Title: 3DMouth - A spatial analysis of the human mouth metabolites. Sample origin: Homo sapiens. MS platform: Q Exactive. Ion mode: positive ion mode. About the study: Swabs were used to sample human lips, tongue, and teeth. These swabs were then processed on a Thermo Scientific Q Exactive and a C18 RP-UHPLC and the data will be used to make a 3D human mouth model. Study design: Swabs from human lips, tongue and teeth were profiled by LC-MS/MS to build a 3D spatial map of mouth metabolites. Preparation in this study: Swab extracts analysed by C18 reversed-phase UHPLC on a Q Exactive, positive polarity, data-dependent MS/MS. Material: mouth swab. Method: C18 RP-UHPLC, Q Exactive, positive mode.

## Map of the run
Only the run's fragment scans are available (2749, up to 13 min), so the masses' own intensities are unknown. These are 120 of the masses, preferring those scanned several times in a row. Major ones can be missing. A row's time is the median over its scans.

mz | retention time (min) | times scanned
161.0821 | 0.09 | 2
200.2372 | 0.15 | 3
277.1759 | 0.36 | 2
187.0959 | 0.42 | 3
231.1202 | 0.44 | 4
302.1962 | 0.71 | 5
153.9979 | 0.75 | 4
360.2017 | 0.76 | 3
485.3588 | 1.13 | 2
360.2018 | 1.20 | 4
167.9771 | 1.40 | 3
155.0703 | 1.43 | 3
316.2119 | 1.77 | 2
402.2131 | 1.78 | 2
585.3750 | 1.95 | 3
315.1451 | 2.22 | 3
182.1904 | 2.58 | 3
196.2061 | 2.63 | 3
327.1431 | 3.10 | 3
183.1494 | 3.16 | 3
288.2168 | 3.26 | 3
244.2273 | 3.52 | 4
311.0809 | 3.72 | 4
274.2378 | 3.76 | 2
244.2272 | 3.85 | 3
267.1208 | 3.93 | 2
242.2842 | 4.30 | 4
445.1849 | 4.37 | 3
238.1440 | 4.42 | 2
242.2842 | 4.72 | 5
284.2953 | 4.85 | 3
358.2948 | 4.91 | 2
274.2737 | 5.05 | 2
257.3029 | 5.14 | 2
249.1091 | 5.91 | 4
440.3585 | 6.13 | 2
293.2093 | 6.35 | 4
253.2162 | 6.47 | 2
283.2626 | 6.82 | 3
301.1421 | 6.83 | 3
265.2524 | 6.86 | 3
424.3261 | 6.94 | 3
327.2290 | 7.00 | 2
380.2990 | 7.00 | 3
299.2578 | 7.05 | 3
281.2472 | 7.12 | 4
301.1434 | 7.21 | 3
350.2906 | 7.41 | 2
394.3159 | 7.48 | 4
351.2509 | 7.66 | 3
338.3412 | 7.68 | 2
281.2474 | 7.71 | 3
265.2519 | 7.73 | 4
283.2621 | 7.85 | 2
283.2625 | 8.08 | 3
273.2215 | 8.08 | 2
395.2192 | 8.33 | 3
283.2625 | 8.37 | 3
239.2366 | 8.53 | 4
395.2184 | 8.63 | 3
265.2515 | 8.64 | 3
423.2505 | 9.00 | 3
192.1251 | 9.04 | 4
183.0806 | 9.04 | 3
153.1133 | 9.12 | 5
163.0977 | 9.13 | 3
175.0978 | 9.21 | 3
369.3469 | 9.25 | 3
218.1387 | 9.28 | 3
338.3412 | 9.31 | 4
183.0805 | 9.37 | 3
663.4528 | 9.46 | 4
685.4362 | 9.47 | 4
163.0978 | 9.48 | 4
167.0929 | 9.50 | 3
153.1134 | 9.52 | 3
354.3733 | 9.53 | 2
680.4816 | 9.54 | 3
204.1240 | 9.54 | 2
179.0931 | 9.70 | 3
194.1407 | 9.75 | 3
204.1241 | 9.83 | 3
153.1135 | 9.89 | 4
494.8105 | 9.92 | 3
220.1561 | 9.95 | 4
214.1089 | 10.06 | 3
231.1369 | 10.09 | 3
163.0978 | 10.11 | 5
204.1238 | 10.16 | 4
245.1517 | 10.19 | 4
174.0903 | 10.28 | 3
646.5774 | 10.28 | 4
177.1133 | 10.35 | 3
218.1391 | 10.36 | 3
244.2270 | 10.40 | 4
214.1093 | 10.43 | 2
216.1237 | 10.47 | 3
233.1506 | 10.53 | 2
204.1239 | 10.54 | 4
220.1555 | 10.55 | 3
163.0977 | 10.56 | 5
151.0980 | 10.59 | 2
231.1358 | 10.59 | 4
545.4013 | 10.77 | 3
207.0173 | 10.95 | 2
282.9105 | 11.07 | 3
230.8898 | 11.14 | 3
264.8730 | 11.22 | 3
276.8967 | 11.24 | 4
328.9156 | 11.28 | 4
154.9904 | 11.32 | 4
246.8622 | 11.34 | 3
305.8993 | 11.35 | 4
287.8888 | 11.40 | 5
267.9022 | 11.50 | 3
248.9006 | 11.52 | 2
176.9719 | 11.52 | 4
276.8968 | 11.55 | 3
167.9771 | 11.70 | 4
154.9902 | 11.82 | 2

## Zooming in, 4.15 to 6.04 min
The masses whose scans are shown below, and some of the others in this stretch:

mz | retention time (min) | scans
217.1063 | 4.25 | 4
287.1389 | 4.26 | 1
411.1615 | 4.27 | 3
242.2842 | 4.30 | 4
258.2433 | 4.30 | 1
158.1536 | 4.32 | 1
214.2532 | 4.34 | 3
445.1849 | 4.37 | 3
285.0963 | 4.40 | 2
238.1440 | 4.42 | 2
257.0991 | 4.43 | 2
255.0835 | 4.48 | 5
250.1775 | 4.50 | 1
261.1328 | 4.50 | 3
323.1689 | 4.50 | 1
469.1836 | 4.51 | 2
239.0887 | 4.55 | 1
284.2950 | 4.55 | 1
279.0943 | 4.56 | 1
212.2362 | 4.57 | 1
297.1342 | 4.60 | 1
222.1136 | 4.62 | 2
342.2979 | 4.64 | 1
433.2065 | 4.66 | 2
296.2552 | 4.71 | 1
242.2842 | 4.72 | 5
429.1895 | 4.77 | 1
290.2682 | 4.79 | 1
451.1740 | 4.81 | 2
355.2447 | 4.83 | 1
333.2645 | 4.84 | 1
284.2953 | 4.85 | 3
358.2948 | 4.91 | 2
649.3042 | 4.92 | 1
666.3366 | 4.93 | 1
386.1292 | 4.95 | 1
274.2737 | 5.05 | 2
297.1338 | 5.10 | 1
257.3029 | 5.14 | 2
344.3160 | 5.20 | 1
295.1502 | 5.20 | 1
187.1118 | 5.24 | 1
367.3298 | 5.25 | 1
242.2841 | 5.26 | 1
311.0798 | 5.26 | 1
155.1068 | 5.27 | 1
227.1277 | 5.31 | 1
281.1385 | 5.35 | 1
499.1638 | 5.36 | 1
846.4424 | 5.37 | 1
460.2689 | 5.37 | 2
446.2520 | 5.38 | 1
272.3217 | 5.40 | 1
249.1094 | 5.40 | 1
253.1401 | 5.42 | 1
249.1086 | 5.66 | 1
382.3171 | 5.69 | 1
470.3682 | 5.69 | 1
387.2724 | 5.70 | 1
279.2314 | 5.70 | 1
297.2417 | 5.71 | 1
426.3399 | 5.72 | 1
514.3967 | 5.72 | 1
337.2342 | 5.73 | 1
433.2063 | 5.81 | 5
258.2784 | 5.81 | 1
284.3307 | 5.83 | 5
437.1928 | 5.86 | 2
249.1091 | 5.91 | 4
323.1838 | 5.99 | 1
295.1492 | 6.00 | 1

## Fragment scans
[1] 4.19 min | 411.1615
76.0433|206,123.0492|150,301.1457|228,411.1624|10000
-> Tentative composition C18H28NaO9+. This ion alone may not settle the call.

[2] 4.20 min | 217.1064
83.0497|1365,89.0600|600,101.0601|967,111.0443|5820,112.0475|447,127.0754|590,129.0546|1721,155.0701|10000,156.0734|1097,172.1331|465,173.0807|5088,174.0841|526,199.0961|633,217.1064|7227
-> Tentatively Lactone G (AA-DEG), O=C1CCCCC(=O)OCCOCCO1 (C10H16O5, [M+H]+). (p = 0.63).
Structure candidates for C10H16O5 [M+H]+, most likely first: Lactone G (AA-DEG), O=C1CCCCC(=O)OCCOCCO1 0.63; other 0.37
Peaks: 83.0497 C5H7O+; 89.0600 C4H9O2+; 101.0601 C5H9O2+; 111.0443 C6H7O2+; 127.0754 C7H11O2+ (loss of C3H6O3); 129.0546 C6H9O3+ (loss of C4H8O2); 155.0701 C8H11O3+ (loss of C2H6O2); 173.0807 C8H13O4+ (loss of C2H4O); 199.0961 C10H15O4+ (loss of H2O); 217.1064 C10H17O5+ precursor

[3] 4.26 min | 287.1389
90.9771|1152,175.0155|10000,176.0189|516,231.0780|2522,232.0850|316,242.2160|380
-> Tentative composition C14H24O4P+. (p = 0.64).
Structure candidates for C14H23O4P [M+H]+, most likely first: dibutyl phenyl phosphate, CCCCOP(=O)(OCCCC)Oc1ccccc1 0.38; other 0.62
Peaks: 175.0155 C6H8O4P+; 231.0780 C10H16O4P+ (loss of C4H8)

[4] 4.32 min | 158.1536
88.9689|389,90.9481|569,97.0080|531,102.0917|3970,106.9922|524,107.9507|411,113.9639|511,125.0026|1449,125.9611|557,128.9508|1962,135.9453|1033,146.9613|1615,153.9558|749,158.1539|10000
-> Tentative composition C9H20NO+.

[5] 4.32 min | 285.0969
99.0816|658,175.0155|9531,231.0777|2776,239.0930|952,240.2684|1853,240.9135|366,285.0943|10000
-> Ranked ion formulas (unconfirmed): C14H13N4O3+ 0.23.

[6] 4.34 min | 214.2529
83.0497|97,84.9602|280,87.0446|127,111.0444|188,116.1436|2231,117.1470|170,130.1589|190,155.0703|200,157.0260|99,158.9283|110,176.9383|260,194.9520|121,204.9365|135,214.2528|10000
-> Tentative composition C14H32N+. A better scan would help confirm this. (p = 0.83).
Peaks: 116.1436 C7H18N+ (loss of C7H14); 130.1589 C8H20N+ (loss of C6H12); 214.2528 C14H32N+ precursor

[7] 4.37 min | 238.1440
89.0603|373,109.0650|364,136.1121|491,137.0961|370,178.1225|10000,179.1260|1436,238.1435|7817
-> Ion C13H20NO3+, likely [M+H]+ of C13H19NO3; structure open. (p = 0.77).
Peaks: 136.1121 C9H14N+; 178.1225 C11H16NO+ (loss of C2H4O2); 238.1435 C13H20NO3+ precursor

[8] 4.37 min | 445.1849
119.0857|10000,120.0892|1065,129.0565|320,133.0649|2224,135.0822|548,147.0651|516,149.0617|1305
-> Ion C24H29O8+, likely [M+H]+ of C24H28O8; structure open. (p = 0.76).
Peaks: 119.0857 C9H11+; 133.0649 C9H9O+; 135.0822 C9H11O+; 147.0651 C6H11O4+; 149.0617 C9H9O2+

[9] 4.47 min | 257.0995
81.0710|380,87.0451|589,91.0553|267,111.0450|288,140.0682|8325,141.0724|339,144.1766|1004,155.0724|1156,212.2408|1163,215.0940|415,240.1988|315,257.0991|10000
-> Low-mass fragments fit 87.0451 C4H7O2+.

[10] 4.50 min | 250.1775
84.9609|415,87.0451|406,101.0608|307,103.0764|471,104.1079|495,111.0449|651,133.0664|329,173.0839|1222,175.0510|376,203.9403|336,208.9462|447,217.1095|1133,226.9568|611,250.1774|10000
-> The ion is C13H25NNaO2+. This ion alone may not settle the call.

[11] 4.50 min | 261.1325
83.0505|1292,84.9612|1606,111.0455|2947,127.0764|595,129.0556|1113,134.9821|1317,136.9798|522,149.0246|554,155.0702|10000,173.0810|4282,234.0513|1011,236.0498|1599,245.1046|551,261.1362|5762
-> Likely magnesium adduct ion: MgC12H19N3O2+. (p = 0.65)

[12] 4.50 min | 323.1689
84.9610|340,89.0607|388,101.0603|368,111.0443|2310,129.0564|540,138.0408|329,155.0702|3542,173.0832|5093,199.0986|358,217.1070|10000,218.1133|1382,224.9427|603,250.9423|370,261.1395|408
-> Likely bis[2-(2-hydroxyethoxy)ethyl] hexanedioate, O=C(CCCCC(=O)OCCOCCO)OCCOCCO (C14H26O8, [M+H]+). (p = 0.73). Likely class: Fatty Acyls.
Structure candidates for C14H26O8 [M+H]+, most likely first: bis[2-(2-hydroxyethoxy)ethyl] hexanedioate, O=C(CCCCC(=O)OCCOCCO)OCCOCCO 0.73; other 0.27
Peaks: 111.0443 C6H7O2+; 129.0564 C6H9O3+; 155.0702 C8H11O3+; 173.0832 C8H13O4+; 217.1070 C10H17O5+ from *C(=O)CCCCC(=O)OCCOCCO

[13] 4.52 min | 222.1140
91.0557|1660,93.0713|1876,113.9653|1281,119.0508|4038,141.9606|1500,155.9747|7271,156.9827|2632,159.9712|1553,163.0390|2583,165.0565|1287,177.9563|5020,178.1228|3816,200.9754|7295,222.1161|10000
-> Precursor loses C5H7NO3 to 93.0713. Low-mass fragments fit 93.0713 C7H9+.

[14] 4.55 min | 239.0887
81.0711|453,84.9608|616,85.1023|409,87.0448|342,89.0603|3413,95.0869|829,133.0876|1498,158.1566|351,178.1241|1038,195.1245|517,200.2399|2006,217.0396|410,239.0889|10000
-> Ion C10H16NaO5+, likely [M+Na]+ of C10H16O5; structure open. A better scan would help confirm this. (p = 0.74).
Peaks: 81.0711 C6H9+; 85.1023 C6H13+; 87.0448 C4H7O2+; 89.0603 C4H9O2+; 95.0869 C7H11+; 133.0876 C6H13O3+; 239.0889 C10H16NaO5+ precursor

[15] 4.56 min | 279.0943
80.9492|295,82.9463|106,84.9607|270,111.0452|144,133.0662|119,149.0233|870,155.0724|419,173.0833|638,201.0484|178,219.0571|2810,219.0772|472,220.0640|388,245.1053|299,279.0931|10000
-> Tentative composition C18H16OP+.

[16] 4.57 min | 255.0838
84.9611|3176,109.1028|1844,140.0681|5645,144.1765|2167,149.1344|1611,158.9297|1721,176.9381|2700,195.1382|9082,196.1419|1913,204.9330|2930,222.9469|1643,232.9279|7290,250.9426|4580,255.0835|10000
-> Low-mass fragments fit 109.1028 C8H13+.

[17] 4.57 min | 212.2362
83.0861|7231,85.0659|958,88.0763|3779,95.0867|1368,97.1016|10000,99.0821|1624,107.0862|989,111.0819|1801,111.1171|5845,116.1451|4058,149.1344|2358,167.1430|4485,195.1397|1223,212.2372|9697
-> Ranked ion formulas (unconfirmed): C14H30N+ 0.43. Low-mass fragments fit 111.1171 C8H15+, 97.1016 C7H13+, 83.0861 C6H11+.

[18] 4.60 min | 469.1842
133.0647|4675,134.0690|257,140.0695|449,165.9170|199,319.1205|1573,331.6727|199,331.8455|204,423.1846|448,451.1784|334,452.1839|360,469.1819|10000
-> Tentative composition C24H30NaO8+. (p = 0.54).
Peaks: 133.0647 C9H9O+; 319.1205 C17H19O6+; 451.1784 C24H28NaO7+ (loss of H2O); 469.1819 C24H30NaO8+ precursor

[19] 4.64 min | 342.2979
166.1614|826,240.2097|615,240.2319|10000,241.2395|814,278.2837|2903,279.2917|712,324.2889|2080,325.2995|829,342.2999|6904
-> Formula C20H39NO3 ([M+H]+), rings plus double bonds: 2. No structure assigned.
Peaks: 166.1614 C11H20N+; 240.2319 C15H30NO+; 278.2837 C19H36N+ (loss of CH2O2 + H2O); 324.2889 C20H38NO2+ (loss of H2O); 342.2999 C20H40NO3+ precursor

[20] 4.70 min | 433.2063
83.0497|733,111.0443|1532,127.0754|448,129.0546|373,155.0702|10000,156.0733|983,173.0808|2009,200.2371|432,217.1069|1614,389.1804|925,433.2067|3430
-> Tentatively 1,4,7,14,17,20-hexaoxacyclohexacosane-8,13,21,26-tetrone, O=C1CCCCC(=O)OCCOCCOC(=O)CCCCC(=O)OCCOCCO1 (C20H32O10, [M+H]+). (p = 0.67). Likely class: Carboxylic acids and derivatives.
Structure candidates for C20H32O10 [M+H]+, most likely first: 1,4,7,14,17,20-hexaoxacyclohexacosane-8,13,21,26-tetrone, O=C1CCCCC(=O)OCCOCCOC(=O)CCCCC(=O)OCCOCCO1 0.67; other 0.33
Peaks: 83.0497 C5H7O+; 111.0443 C6H7O2+; 127.0754 C7H11O2+; 155.0702 C8H11O3+; 173.0808 C8H13O4+; 217.1069 C10H17O5+; 389.1804 C18H29O9+ (loss of C2H4O); 433.2067 C20H33O10+ precursor

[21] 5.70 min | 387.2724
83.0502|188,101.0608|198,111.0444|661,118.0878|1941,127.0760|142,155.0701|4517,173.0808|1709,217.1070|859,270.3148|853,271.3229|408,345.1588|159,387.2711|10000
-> Ion C19H40NaO6+, likely [M+Na]+ of C19H40O6; structure open. (p = 0.93). Likely class: Organooxygen compounds. This ion alone may not settle the call.
Peaks: 83.0502 C5H7O+; 101.0608 C5H9O2+; 111.0444 C6H7O2+; 217.1070 C8H18NaO5+; 387.2711 C19H40NaO6+ precursor

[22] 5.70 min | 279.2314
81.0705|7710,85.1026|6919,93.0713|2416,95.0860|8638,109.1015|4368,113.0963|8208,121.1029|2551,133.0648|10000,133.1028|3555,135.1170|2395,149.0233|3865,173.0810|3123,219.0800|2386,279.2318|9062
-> The ion is C18H31O2+. (p = 1.00).
Peaks: 81.0705 C6H9+; 85.1026 C6H13+; 93.0713 C7H9+; 95.0860 C7H11+; 109.1015 C8H13+; 113.0963 C7H13O+; 121.1029 C9H13+; 133.0648 C9H9O+; 133.1028 C10H13+; 135.1170 C10H15+; 279.2318 C18H31O2+ precursor

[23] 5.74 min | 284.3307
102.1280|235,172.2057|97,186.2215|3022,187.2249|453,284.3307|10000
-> Tentative composition C19H42N+. (p = 0.77).
Peaks: 102.1280 C6H16N+; 186.2215 C12H28N+ (loss of C7H14); 284.3307 C19H42N+ precursor

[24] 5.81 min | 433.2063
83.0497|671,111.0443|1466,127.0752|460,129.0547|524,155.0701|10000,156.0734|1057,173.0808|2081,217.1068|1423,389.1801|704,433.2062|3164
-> Tentatively 1,4,7,14,17,20-hexaoxacyclohexacosane-8,13,21,26-tetrone, O=C1CCCCC(=O)OCCOCCOC(=O)CCCCC(=O)OCCOCCO1 (C20H32O10, [M+H]+). (p = 0.67). Likely class: Carboxylic acids and derivatives.
Structure candidates for C20H32O10 [M+H]+, most likely first: 1,4,7,14,17,20-hexaoxacyclohexacosane-8,13,21,26-tetrone, O=C1CCCCC(=O)OCCOCCOC(=O)CCCCC(=O)OCCOCCO1 0.67; other 0.33
Peaks: 83.0497 C5H7O+; 111.0443 C6H7O2+; 127.0752 C7H11O2+; 129.0547 C6H9O3+; 155.0701 C8H11O3+; 173.0808 C8H13O4+; 217.1068 C10H17O5+; 389.1801 C18H29O9+ (loss of C2H4O); 433.2062 C20H33O10+ precursor

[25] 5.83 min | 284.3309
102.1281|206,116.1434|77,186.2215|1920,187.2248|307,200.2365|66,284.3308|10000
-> Tentative composition C19H42N+. (p = 0.77).
Peaks: 102.1281 C6H16N+; 186.2215 C12H28N+ (loss of C7H14); 284.3308 C19H42N+ precursor

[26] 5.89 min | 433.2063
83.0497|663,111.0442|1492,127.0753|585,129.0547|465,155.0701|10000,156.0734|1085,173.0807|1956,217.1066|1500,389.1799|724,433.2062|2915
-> Tentatively 1,4,7,14,17,20-hexaoxacyclohexacosane-8,13,21,26-tetrone, O=C1CCCCC(=O)OCCOCCOC(=O)CCCCC(=O)OCCOCCO1 (C20H32O10, [M+H]+). (p = 0.67). Likely class: Carboxylic acids and derivatives.
Structure candidates for C20H32O10 [M+H]+, most likely first: 1,4,7,14,17,20-hexaoxacyclohexacosane-8,13,21,26-tetrone, O=C1CCCCC(=O)OCCOCCOC(=O)CCCCC(=O)OCCOCCO1 0.67; other 0.33
Peaks: 83.0497 C5H7O+; 111.0442 C6H7O2+; 127.0753 C7H11O2+; 129.0547 C6H9O3+; 155.0701 C8H11O3+; 173.0807 C8H13O4+; 217.1066 C10H17O5+; 389.1799 C18H29O9+ (loss of C2H4O); 433.2062 C20H33O10+ precursor

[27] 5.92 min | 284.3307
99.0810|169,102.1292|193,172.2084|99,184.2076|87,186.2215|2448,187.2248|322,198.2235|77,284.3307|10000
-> Tentative composition C19H42N+. (p = 0.77).
Peaks: 102.1292 C6H16N+; 172.2084 C11H26N+; 186.2215 C12H28N+ (loss of C7H14); 284.3307 C19H42N+ precursor

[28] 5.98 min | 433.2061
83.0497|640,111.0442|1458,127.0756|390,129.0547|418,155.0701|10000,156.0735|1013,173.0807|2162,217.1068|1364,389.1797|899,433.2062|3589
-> Tentatively 1,4,7,14,17,20-hexaoxacyclohexacosane-8,13,21,26-tetrone, O=C1CCCCC(=O)OCCOCCOC(=O)CCCCC(=O)OCCOCCO1 (C20H32O10, [M+H]+). (p = 0.67). Likely class: Carboxylic acids and derivatives.
Structure candidates for C20H32O10 [M+H]+, most likely first: 1,4,7,14,17,20-hexaoxacyclohexacosane-8,13,21,26-tetrone, O=C1CCCCC(=O)OCCOCCOC(=O)CCCCC(=O)OCCOCCO1 0.67; other 0.33
Peaks: 83.0497 C5H7O+; 111.0442 C6H7O2+; 129.0547 C6H9O3+; 155.0701 C8H11O3+; 173.0807 C8H13O4+; 217.1068 C10H17O5+; 389.1797 C18H29O9+ (loss of C2H4O); 433.2062 C20H33O10+ precursor

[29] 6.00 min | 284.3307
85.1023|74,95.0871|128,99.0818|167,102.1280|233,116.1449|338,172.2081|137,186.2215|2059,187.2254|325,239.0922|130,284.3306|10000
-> Tentative composition C19H42N+. (p = 0.77).
Peaks: 102.1280 C6H16N+; 116.1449 C7H18N+; 172.2081 C11H26N+; 186.2215 C12H28N+ (loss of C7H14); 284.3306 C19H42N+ precursor

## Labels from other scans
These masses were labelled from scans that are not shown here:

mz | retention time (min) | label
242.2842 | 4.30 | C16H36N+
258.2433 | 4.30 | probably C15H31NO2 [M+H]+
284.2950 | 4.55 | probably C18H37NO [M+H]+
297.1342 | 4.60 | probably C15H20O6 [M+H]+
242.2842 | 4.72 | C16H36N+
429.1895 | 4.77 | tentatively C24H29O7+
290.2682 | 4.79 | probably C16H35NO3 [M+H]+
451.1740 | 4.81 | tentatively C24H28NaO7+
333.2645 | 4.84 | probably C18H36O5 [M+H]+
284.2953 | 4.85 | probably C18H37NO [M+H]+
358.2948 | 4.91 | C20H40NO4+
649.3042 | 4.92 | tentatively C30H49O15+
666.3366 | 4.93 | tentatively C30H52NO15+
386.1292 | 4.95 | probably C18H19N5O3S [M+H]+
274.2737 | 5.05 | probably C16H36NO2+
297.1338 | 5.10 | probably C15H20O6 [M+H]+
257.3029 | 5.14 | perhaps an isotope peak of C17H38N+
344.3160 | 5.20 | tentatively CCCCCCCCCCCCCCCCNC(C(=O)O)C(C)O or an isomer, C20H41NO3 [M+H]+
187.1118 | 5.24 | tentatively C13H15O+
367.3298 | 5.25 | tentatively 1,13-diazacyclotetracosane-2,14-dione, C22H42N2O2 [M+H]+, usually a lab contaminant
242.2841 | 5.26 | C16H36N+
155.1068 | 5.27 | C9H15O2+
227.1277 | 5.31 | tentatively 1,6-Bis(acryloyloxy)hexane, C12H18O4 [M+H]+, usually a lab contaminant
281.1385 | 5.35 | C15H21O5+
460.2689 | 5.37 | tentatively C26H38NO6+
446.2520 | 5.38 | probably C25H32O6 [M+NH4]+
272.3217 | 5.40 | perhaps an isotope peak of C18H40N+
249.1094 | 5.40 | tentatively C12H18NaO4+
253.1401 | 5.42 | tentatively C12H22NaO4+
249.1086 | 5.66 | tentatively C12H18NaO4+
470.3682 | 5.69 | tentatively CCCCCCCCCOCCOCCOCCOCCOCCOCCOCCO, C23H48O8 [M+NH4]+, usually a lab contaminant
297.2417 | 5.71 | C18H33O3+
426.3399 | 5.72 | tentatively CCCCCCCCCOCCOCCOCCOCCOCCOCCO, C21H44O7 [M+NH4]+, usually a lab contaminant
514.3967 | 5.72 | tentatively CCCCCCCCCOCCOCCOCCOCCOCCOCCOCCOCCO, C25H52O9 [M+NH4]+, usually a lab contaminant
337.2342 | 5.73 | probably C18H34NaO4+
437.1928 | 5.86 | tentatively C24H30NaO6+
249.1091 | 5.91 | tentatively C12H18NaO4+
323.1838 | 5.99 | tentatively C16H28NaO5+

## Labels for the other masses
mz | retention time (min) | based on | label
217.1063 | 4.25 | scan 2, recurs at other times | tentatively Lactone G (AA-DEG), C10H16O5 [M+H]+, usually a lab contaminant (perhaps background, or a peak's tail)
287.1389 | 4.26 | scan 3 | tentatively C14H24O4P+
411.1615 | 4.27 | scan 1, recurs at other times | tentatively C18H28NaO9+ (perhaps background, or a peak's tail)
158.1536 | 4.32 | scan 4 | tentatively C9H20NO+
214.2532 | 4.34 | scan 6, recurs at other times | tentatively C14H32N+ (perhaps background, or a peak's tail)
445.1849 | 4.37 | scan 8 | probably C24H28O8 [M+H]+
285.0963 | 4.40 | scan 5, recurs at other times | not assigned (perhaps background, or a peak's tail)
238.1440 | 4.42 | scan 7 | probably C13H19NO3 [M+H]+
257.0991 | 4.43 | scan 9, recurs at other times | not assigned (perhaps background, or a peak's tail)
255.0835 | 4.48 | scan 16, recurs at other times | not assigned (perhaps background, or a peak's tail)
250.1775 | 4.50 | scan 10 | probably C13H25NNaO2+
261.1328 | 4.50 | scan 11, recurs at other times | probably a magnesium adduct ion (perhaps background, or a peak's tail)
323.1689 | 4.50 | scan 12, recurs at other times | likely bis[2-(2-hydroxyethoxy)ethyl] hexanedioate, C14H26O8 [M+H]+, usually a lab contaminant (perhaps background, or a peak's tail)
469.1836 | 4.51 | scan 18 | tentatively C24H30NaO8+
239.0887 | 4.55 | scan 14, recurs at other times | probably C10H16O5 [M+Na]+ (perhaps background, or a peak's tail)
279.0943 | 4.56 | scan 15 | tentatively C18H16OP+
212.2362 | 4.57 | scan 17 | not assigned
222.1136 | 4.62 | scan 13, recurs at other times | not assigned (perhaps background, or a peak's tail)
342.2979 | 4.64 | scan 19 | probably C20H39NO3 [M+H]+
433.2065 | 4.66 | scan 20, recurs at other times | tentatively 1,4,7,14,17,20-hexaoxacyclohexacosane-8,13,21,26-tetrone, C20H32O10 [M+H]+, usually a lab contaminant (perhaps background, or a peak's tail)
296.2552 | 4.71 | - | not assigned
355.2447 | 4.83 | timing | probably [M+Na]+ of the molecule that gives 333.2645 (C18H36O5)
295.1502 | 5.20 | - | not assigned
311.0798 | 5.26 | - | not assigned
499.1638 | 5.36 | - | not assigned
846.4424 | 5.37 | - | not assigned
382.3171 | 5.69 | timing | probably [M+NH4]+ of the molecule that gives 387.2724 (C19H40O6)
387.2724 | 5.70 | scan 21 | probably C19H40O6 [M+Na]+
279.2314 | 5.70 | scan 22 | C18H31O2+
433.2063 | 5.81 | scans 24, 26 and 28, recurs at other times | tentatively 1,4,7,14,17,20-hexaoxacyclohexacosane-8,13,21,26-tetrone, C20H32O10 [M+H]+, usually a lab contaminant (perhaps background, or a peak's tail)
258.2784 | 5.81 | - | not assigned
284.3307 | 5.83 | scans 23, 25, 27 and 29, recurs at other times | tentatively C19H42N+ (perhaps background, or a peak's tail)
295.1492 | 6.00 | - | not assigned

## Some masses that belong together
- At 4.84 min, 2 masses probably come from one molecule, C18H36O5: 333.2645 [M+H]+ and 355.2447 [M+Na]+.
- At 5.70 min, 2 masses probably come from one molecule, C19H40O6: 387.2724 [M+Na]+ and 382.3171 [M+NH4]+.